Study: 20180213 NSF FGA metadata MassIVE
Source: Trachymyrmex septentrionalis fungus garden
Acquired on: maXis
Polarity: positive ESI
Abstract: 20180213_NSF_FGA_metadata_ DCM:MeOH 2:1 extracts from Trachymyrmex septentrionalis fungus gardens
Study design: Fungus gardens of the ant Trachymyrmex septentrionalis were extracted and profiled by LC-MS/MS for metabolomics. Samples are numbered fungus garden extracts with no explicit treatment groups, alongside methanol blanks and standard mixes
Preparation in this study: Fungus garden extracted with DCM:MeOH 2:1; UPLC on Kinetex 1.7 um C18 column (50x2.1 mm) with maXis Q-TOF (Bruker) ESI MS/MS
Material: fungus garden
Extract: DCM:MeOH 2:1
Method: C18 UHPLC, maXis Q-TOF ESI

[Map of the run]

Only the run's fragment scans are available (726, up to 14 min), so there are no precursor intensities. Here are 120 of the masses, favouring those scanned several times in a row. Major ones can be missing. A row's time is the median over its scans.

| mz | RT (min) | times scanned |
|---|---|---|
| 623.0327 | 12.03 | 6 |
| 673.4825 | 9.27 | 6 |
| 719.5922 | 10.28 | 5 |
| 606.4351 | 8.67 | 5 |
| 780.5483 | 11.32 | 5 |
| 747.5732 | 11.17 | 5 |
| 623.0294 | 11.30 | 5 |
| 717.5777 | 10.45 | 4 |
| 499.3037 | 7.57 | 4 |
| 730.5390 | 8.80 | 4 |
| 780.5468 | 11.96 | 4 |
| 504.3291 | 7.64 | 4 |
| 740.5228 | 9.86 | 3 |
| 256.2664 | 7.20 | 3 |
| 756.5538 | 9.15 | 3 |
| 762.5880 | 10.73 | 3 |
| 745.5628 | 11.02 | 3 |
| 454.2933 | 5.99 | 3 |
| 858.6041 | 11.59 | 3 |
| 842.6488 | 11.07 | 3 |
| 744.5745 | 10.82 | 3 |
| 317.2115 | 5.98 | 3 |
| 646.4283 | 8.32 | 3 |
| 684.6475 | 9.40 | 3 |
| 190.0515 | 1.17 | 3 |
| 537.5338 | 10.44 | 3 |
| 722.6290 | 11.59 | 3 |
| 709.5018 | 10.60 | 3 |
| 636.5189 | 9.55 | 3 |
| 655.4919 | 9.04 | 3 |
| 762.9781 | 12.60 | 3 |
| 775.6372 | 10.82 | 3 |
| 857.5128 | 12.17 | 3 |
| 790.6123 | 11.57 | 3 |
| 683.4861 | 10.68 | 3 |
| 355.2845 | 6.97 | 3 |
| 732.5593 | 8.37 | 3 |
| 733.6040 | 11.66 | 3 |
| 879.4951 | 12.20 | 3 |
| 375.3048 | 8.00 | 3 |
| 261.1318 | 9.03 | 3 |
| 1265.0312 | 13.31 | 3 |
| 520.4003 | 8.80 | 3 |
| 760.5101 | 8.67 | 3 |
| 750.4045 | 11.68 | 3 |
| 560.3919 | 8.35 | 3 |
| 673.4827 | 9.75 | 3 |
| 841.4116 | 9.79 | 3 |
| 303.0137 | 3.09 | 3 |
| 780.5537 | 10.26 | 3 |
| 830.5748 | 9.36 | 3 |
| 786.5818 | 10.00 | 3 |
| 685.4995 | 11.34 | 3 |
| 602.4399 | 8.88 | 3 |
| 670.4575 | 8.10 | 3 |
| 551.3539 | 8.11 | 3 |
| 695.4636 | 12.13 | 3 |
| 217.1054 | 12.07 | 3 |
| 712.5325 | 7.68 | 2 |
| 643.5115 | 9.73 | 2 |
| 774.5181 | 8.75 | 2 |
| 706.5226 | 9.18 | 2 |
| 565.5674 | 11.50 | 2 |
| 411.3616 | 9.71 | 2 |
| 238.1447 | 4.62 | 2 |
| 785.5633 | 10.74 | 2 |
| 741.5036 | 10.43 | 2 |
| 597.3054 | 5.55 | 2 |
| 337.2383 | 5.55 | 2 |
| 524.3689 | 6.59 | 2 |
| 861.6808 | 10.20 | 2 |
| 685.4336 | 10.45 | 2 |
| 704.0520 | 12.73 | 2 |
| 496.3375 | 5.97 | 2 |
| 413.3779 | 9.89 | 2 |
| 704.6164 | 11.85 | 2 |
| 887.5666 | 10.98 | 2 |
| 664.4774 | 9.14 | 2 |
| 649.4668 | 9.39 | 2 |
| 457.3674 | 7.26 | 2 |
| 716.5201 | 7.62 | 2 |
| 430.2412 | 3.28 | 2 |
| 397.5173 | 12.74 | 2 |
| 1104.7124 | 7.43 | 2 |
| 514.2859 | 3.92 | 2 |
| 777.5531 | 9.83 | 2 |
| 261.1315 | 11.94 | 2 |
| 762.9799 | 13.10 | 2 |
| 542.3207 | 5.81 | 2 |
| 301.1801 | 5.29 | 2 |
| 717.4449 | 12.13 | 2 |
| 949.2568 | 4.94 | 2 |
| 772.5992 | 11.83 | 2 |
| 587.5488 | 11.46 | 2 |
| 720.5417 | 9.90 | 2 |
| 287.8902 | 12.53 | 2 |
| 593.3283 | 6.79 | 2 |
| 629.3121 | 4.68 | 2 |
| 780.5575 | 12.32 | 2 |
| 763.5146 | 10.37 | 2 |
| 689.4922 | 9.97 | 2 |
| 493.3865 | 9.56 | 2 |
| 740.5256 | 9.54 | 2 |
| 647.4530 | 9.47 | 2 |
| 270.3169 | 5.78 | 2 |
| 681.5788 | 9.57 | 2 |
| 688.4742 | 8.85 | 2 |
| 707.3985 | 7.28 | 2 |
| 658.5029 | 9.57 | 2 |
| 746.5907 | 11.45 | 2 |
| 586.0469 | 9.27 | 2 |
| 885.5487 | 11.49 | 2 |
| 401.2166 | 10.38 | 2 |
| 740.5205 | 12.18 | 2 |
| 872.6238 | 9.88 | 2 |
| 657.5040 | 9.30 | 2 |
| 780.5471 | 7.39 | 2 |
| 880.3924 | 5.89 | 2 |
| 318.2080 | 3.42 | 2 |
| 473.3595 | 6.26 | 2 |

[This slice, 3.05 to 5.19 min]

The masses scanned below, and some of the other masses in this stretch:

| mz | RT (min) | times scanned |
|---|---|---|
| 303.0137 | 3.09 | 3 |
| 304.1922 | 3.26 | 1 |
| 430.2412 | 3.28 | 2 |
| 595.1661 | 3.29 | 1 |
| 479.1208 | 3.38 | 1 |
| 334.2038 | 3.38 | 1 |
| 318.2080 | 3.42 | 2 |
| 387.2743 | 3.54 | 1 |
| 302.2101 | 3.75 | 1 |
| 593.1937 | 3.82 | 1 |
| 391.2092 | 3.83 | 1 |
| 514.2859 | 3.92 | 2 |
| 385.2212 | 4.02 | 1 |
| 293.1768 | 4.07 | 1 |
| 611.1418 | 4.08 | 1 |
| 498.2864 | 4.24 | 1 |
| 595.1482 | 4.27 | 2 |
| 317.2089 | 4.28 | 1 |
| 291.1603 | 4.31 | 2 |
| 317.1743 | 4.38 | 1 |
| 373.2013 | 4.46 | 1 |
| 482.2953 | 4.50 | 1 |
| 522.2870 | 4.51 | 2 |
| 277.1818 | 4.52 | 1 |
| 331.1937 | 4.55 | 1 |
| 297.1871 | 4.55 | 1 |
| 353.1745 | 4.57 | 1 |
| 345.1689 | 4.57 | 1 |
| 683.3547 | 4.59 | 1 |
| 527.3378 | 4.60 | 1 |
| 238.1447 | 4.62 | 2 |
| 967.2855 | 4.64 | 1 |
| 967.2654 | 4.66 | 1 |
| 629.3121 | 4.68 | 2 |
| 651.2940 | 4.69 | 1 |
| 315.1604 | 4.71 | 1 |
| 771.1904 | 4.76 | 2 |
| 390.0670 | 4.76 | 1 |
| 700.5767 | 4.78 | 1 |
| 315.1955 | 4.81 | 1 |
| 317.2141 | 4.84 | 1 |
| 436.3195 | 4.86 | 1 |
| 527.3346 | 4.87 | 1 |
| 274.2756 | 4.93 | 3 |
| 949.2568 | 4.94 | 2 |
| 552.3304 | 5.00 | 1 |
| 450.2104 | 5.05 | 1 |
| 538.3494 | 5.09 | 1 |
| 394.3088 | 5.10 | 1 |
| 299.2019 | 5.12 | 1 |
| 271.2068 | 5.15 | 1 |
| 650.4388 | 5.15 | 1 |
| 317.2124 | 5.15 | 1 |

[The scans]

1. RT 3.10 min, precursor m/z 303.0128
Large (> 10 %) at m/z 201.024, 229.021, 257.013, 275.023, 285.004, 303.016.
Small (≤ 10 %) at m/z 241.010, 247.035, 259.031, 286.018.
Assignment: Neutral losses: H2O to 285.004. Formula: undetermined. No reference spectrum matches.

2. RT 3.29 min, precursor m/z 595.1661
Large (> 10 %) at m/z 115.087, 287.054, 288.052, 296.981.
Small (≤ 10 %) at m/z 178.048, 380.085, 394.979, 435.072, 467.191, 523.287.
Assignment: Ion formula C27H31O15+; adduct and structure open. (p = 0.99). Class: Flavonoids.
Fragment ions:
287.054 C15H11O6+

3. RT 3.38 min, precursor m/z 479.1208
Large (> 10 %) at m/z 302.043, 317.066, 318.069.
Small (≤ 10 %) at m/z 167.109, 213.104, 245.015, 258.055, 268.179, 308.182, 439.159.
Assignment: Ion formula C22H23O12+; adduct and structure open. (p = 0.96). Class: Flavonoids.
Fragment ions:
317.066 C16H13O7+

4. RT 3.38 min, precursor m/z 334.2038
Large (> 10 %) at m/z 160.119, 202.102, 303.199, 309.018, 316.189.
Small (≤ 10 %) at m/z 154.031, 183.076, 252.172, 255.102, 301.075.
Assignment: Tentative composition C19H28NO4+. This scan alone may not settle the call. (p = 0.83).
Fragment ions:
316.189 C19H26NO3+ (loss of H2O)
Ranked candidates for C19H27NO4 [M+H]+:
Drotebanol, COc1ccc2c(c1OC)C13CCN(C)C(C2)C1(O)CCC(O)C3 17%
Methiosetin, CC(O)C1C(=O)C(=C(O)C2C(C)C=CC3CCCCC32)C(=O)N1C 3%
something else 80%

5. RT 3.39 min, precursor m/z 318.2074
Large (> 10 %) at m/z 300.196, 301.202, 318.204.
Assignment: Tentative composition C19H28NO3+. This scan alone may not settle the call. (p = 0.74).
Fragment ions:
300.196 C19H26NO2+ (loss of H2O)
318.204 precursor

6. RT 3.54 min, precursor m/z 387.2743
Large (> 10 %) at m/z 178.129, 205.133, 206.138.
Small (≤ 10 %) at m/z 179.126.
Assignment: Tentative composition C20H36N4NaO2+. This scan alone may not settle the call. (p = 0.74).
Fragment ions:
179.126 C7H16N4Na+
205.133 C12H17N2O+

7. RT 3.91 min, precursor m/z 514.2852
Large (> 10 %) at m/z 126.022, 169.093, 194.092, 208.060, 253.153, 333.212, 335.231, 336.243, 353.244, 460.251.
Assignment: Tentative composition C26H44NO7S+. (p = 0.54).
Fragment ions:
126.022 C2H8NO3S+
208.060 C10H10NO4+
353.244 C24H33O2+
460.251 C26H38NO4S+ (loss of 3 H2O)
Ranked candidates for C26H43NO7S [M+H]+:
7-oxo-taurodeoxycholate, CC(CCC(=O)NCCS(=O)(=O)O)C1CCC2C3C(=O)CC4CC(O)CCC4(C)C3CC(O)C12C 19%
something else 81%

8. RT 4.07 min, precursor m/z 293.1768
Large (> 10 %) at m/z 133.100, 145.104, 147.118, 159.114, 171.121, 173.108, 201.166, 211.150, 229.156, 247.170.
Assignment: Ion formula C17H25O4+; adduct and structure open. This scan alone may not settle the call. Much of the strong signal is not assigned to this ion.

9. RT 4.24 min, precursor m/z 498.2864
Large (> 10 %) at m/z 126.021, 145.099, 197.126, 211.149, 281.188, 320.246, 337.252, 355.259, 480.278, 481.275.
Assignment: Ion C26H44NO6S+, likely [M+H]+ of C26H43NO6S; structure open. (p = 0.82). Class: Steroids and steroid derivatives.
Fragment ions:
126.021 C2H8NO3S+
211.149 C16H19+
337.252 C24H33O+
355.259 C24H35O2+
480.278 C26H42NO5S+ (loss of H2O)

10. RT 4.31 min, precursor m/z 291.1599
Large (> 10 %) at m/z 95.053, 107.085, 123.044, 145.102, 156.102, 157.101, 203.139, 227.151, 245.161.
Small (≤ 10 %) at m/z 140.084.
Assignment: Tentative composition C17H23O4+. (p = 0.63).
Fragment ions:
107.085 C8H11+
123.044 C7H7O2+
145.102 C11H13+
157.101 C12H13+

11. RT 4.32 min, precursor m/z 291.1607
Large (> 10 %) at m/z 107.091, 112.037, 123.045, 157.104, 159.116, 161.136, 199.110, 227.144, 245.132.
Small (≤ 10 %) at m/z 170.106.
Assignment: Tentative composition C17H23O4+. This scan alone may not settle the call. (p = 0.79).
Fragment ions:
123.045 C7H7O2+
159.116 C12H15+
199.110 C14H15O+ (loss of C3H8O3)
227.144 C16H19O+ (loss of CH2O2 + H2O)

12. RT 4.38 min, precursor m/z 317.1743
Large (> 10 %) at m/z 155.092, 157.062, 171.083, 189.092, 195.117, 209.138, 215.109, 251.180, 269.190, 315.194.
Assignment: Ion C19H25O4+, likely [M+H]+ of C19H24O4; structure open.

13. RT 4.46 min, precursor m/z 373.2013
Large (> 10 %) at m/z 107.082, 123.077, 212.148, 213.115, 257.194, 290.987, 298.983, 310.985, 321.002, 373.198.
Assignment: Tentative composition C20H30NaO5+. Another ion of the same compound would help confirm this. Much of the strong signal is not assigned to this ion.

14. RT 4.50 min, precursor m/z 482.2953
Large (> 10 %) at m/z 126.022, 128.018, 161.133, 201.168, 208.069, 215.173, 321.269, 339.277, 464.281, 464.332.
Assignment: Small ions: 161.133 C12H17+. Formula: undetermined. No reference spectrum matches.

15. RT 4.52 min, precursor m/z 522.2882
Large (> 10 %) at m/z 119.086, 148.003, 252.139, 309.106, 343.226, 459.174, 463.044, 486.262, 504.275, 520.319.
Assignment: Tentative composition C26H45NNaO6S+. (p = 0.87).
Fragment ions:
119.086 C9H11+
504.275 C26H43NNaO5S+ (loss of H2O)

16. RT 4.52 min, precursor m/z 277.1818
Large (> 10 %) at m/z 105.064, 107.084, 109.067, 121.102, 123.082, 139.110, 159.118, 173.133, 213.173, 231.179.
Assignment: Ion formula C17H25O3+; adduct and structure open. This scan alone may not settle the call. Much of the strong signal is not assigned to this ion.

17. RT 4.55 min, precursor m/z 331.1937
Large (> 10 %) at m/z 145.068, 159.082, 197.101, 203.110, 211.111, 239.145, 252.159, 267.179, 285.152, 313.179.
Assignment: Neutral losses: C2H6O to 285.152, CH2O2 + H2O to 267.179. Formula: undetermined. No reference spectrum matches.

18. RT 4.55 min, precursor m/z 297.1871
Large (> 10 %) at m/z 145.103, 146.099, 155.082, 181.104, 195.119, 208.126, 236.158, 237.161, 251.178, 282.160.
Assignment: Tentative composition C20H25O2+. This scan alone may not settle the call. Much of the strong signal is not assigned to this ion.

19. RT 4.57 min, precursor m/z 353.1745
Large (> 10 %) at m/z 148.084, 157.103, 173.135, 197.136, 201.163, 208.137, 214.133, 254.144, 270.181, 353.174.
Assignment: Tentative composition C20H26NaO4+. Another ion of the same compound would help confirm this.

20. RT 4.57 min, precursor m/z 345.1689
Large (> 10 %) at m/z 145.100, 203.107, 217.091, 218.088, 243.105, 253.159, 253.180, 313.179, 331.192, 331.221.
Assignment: Tentative composition C20H25O5+. Much of the strong signal is not assigned to this ion.

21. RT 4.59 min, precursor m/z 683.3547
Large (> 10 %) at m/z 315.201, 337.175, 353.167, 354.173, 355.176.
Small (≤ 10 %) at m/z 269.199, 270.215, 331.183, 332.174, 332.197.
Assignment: Tentative composition C40H52NaO8+. Another ion of the same compound would help confirm this. Much of the strong signal is not assigned to this ion.

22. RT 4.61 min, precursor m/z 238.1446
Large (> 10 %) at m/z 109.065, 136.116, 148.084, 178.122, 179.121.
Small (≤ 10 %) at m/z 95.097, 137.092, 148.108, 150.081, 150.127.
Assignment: Ion C13H20NO3+, likely [M+H]+ of C13H19NO3; structure open. This scan alone may not settle the call. (p = 0.81).
Fragment ions:
109.065 C7H9O+
150.127 C10H16N+ (loss of C3H4O3)
178.122 C11H16NO+ (loss of C2H4O2)

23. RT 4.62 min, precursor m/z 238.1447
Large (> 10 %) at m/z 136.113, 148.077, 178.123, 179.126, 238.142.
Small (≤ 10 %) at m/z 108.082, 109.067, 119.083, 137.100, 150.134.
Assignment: Tentative composition C13H20NO3+. This scan alone may not settle the call. (p = 0.79).
Fragment ions:
108.082 C7H10N+
136.113 C9H14N+
178.123 C11H16NO+ (loss of C2H4O2)
238.142 precursor

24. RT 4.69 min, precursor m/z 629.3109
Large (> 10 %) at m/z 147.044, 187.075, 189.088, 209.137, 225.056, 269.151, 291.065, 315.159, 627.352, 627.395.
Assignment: Tentative composition C38H45O8+. Another ion of the same compound would help confirm this. (p = 0.59).
Fragment ions:
147.044 C9H7O2+
187.075 C12H11O2+
209.137 C9H21O5+
225.056 C14H9O3+
269.151 C18H21O2+
291.065 C18H11O4+
315.159 C19H23O4+

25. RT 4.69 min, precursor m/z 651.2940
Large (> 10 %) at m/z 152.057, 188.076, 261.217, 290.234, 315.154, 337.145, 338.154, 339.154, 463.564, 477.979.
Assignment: Tentative composition C38H44NaO8+. Another ion of the same compound would help confirm this. (p = 0.73).
Fragment ions:
261.217 C16H30NaO+
315.154 C17H24NaO4+
337.145 C21H21O4+
339.154 C19H24NaO4+

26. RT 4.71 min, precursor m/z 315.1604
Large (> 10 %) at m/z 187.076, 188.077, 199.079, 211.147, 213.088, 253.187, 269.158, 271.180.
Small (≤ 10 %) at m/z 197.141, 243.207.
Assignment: Tentative composition C19H23O4+. (p = 0.63).
Fragment ions:
187.076 C12H11O2+
211.147 C16H19+
Ranked candidates for C19H22O4 [M+H]+:
CC(=O)c1ccc2c(c1)C(=O)CC1C(C)(C(=O)O)CCCC21C 38%
something else 62%

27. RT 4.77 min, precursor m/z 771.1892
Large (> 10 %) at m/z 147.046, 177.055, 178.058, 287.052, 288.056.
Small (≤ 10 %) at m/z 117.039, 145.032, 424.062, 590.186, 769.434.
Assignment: Tentative composition C40H35O16+. (p = 0.58).
Fragment ions:
177.055 C10H9O3+
287.052 C15H11O6+
Ranked candidates for C40H34O16 [M+H]+:
COc1cc(C=CC(=O)OCC2OC(Oc3c(-c4ccc(O)cc4)oc4cc(O)cc(O)c4c3=O)C(O)C(OC(=O)C=Cc3ccc(O)cc3)C2O)ccc1O 20%
COc1cc(C=CC(=O)OC2C(O)C(COC(=O)C=Cc3ccc(O)cc3)OC(Oc3c(-c4ccc(O)cc4)oc4cc(O)cc(O)c4c3=O)C2O)ccc1O 4%
something else 76%

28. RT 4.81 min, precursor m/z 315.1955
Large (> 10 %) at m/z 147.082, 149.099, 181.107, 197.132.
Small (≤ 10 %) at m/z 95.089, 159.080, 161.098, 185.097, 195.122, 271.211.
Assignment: Ion C20H27O3+, likely [M+H]+ of C20H26O3; structure open. Much of the strong signal is not assigned to this ion.

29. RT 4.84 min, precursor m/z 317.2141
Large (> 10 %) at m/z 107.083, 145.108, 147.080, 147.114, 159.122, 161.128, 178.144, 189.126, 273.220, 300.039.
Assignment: Small ions: 159.122 C6H15N4O+. Formula: undetermined. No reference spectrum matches.

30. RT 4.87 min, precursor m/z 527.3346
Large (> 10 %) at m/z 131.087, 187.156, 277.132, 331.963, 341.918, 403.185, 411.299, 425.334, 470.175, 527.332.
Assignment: Ion formula C30H48NaO6+; adduct and structure open. Another ion of the same compound would help confirm this. Much of the strong signal is not assigned to this ion.

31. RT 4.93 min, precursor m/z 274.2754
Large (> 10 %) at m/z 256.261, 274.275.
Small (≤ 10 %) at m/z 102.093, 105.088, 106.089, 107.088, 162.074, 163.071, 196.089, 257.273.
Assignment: Tentative composition C16H36NO2+. (p = 0.63).
Fragment ions:
256.261 C16H34NO+ (loss of H2O)
274.275 precursor

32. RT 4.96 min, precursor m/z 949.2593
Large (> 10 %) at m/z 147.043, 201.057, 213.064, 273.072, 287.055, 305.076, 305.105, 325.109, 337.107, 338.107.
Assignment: Tentative composition C43H49O24+. (p = 0.58).
Fragment ions:
147.043 C9H7O2+
287.055 C15H11O6+
305.105 C9H21O11+
325.109 C19H17O5+
337.107 C20H17O5+
Ranked candidates:
Cyanidin 3-[6-(6-sinapylglucosyl)-2-xylosylgalactoside], COc1cc(C=CC(=O)OCC2OC(OCC3OC(Oc4cc5c(O)cc(O)cc5[o+]c4-c4ccc(O)c(O)c4)C(OC4OCC(O)C(O)C4O)C(O)C3O)C(O)C(O)C2O)cc(OC)c1O as [M]+ 14%
COc1cc(C=CC(=O)OCC2OC(OC3C(Oc4cc(O)c5c(=O)cc(-c6ccc(O)c(O)c6)oc5c4)OC(COC4OC(CO)C(O)C(O)C4O)C(O)C3O)C(O)C(O)C2O)ccc1O as [M+H]+ (in silico) 5%
Cyanidin 3-(6''-ferulylsophoroside)-5-glucoside, COc1cc(C=CC(=O)OCC2OC(Oc3cc4c(OC5OC(CO)C(O)C(O)C5O)cc(O)cc4[o+]c3-c3ccc(O)c(O)c3)C(OC3OC(CO)C(O)C(O)C3O)C(O)C2O)ccc1O as [M]+ 4%
COc1cc(C=CC(=O)OCC2OC(OCC3OC(Oc4cc5c(O)cc(O)cc5[o+]c4-c4ccc(O)c(O)c4)C(OCC4OC(O)C(O)C4O)C(O)C3O)C(O)C(O)C2O)cc(OC)c1O as [M]+ 3%
something else 74%

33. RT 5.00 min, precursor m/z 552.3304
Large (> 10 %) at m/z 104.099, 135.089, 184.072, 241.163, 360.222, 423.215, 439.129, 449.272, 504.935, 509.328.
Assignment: Tentative composition C26H51NO9P+. (p = 0.58).
Fragment ions:
184.072 C5H15NO4P+
423.215 C19H36O8P+

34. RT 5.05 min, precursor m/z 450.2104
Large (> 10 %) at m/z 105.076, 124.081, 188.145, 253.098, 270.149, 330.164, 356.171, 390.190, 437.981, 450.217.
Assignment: Neutral losses: C2H4O2 to 390.190, C6H12O6 to 270.149. Formula: undetermined. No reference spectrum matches.

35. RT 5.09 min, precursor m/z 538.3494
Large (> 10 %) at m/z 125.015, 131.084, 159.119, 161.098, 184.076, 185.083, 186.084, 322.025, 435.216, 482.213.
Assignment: Ion C26H53NO8P+, likely [M+H]+ of C26H52NO8P; structure open. (p = 0.84). Class: Glycerophospholipids.
Fragment ions:
131.084 C10H11+
184.076 C12H10NO+

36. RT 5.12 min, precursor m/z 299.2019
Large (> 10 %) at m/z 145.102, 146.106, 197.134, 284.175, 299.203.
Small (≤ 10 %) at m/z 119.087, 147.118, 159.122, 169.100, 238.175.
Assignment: Ion formula C20H27O2+; adduct and structure open. This scan alone may not settle the call. (p = 0.96).
Fragment ions:
145.102 C11H13+
147.118 C11H15+
169.100 C13H13+
299.203 precursor

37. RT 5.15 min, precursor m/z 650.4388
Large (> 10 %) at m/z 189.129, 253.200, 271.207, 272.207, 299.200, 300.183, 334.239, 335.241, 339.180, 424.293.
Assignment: Tentative composition C40H60NO6+. (p = 0.63).
Fragment ions:
271.207 C19H27O+
299.200 C20H27O2+
334.239 C20H32NO3+
339.180 C18H27O6+

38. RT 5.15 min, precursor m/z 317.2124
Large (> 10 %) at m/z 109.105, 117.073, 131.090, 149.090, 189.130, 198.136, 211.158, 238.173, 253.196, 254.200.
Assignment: Ion formula C20H29O3+; adduct and structure open. This scan alone may not settle the call. Much of the strong signal is not assigned to this ion.

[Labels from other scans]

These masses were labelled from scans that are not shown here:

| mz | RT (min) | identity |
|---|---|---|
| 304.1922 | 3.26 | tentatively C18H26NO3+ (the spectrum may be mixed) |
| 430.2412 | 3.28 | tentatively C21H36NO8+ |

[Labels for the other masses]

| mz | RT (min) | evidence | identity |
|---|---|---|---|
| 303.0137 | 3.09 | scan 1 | unknown |
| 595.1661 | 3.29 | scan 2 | C27H31O15+ |
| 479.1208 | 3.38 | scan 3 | C22H23O12+ |
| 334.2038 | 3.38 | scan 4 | tentatively C19H28NO4+ |
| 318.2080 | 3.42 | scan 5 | tentatively C19H28NO3+ |
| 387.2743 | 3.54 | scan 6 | tentatively C20H36N4NaO2+ |
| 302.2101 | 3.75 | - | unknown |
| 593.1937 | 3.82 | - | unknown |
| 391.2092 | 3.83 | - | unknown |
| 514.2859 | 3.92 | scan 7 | tentatively C26H44NO7S+ |
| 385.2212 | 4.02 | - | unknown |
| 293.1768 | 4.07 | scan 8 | probably C17H25O4+ (the spectrum may be mixed) |
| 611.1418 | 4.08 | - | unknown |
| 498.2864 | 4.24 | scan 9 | probably C26H43NO6S [M+H]+ |
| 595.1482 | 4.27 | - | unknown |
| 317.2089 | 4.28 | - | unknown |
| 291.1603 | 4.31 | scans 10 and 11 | tentatively C17H23O4+ |
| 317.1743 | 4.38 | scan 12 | probably C19H24O4 [M+H]+ |
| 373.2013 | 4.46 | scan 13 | tentatively C20H30NaO5+ (the spectrum may be mixed) |
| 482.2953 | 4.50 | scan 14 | unknown |
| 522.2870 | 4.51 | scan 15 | tentatively C26H45NNaO6S+ |
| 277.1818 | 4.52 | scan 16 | probably C17H25O3+ (the spectrum may be mixed) |
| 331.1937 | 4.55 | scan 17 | unknown |
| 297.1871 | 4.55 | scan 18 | tentatively C20H25O2+ (the spectrum may be mixed) |
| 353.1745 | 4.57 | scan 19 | tentatively C20H26NaO4+ |
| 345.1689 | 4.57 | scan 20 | tentatively C20H25O5+ (the spectrum may be mixed) |
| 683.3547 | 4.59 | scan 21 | tentatively C40H52NaO8+ (the spectrum may be mixed) |
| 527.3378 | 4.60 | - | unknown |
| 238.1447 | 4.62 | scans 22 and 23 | probably C13H19NO3 [M+H]+ |
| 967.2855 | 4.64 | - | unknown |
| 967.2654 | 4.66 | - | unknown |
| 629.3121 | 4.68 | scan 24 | tentatively C38H45O8+ |
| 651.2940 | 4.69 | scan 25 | tentatively C38H44NaO8+ |
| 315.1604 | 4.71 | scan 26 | tentatively C19H23O4+ |
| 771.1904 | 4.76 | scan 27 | tentatively C40H35O16+ |
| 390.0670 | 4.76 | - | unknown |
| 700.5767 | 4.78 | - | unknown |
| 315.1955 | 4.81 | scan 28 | probably C20H26O3 [M+H]+ (the spectrum may be mixed) |
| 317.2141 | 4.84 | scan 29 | unknown |
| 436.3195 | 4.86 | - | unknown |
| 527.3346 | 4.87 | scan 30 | probably C30H48NaO6+ (the spectrum may be mixed) |
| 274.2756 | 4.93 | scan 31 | tentatively C16H36NO2+ |
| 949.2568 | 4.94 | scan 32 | tentatively C43H49O24+ |
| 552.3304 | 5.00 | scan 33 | tentatively C26H51NO9P+ |
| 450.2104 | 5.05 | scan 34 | unknown |
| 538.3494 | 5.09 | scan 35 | probably C26H52NO8P [M+H]+ |
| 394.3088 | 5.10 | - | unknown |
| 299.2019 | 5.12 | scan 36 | probably C20H27O2+ |
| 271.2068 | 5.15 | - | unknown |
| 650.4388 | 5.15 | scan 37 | tentatively C40H60NO6+ |
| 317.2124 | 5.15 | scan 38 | probably C20H29O3+ (the spectrum may be mixed) |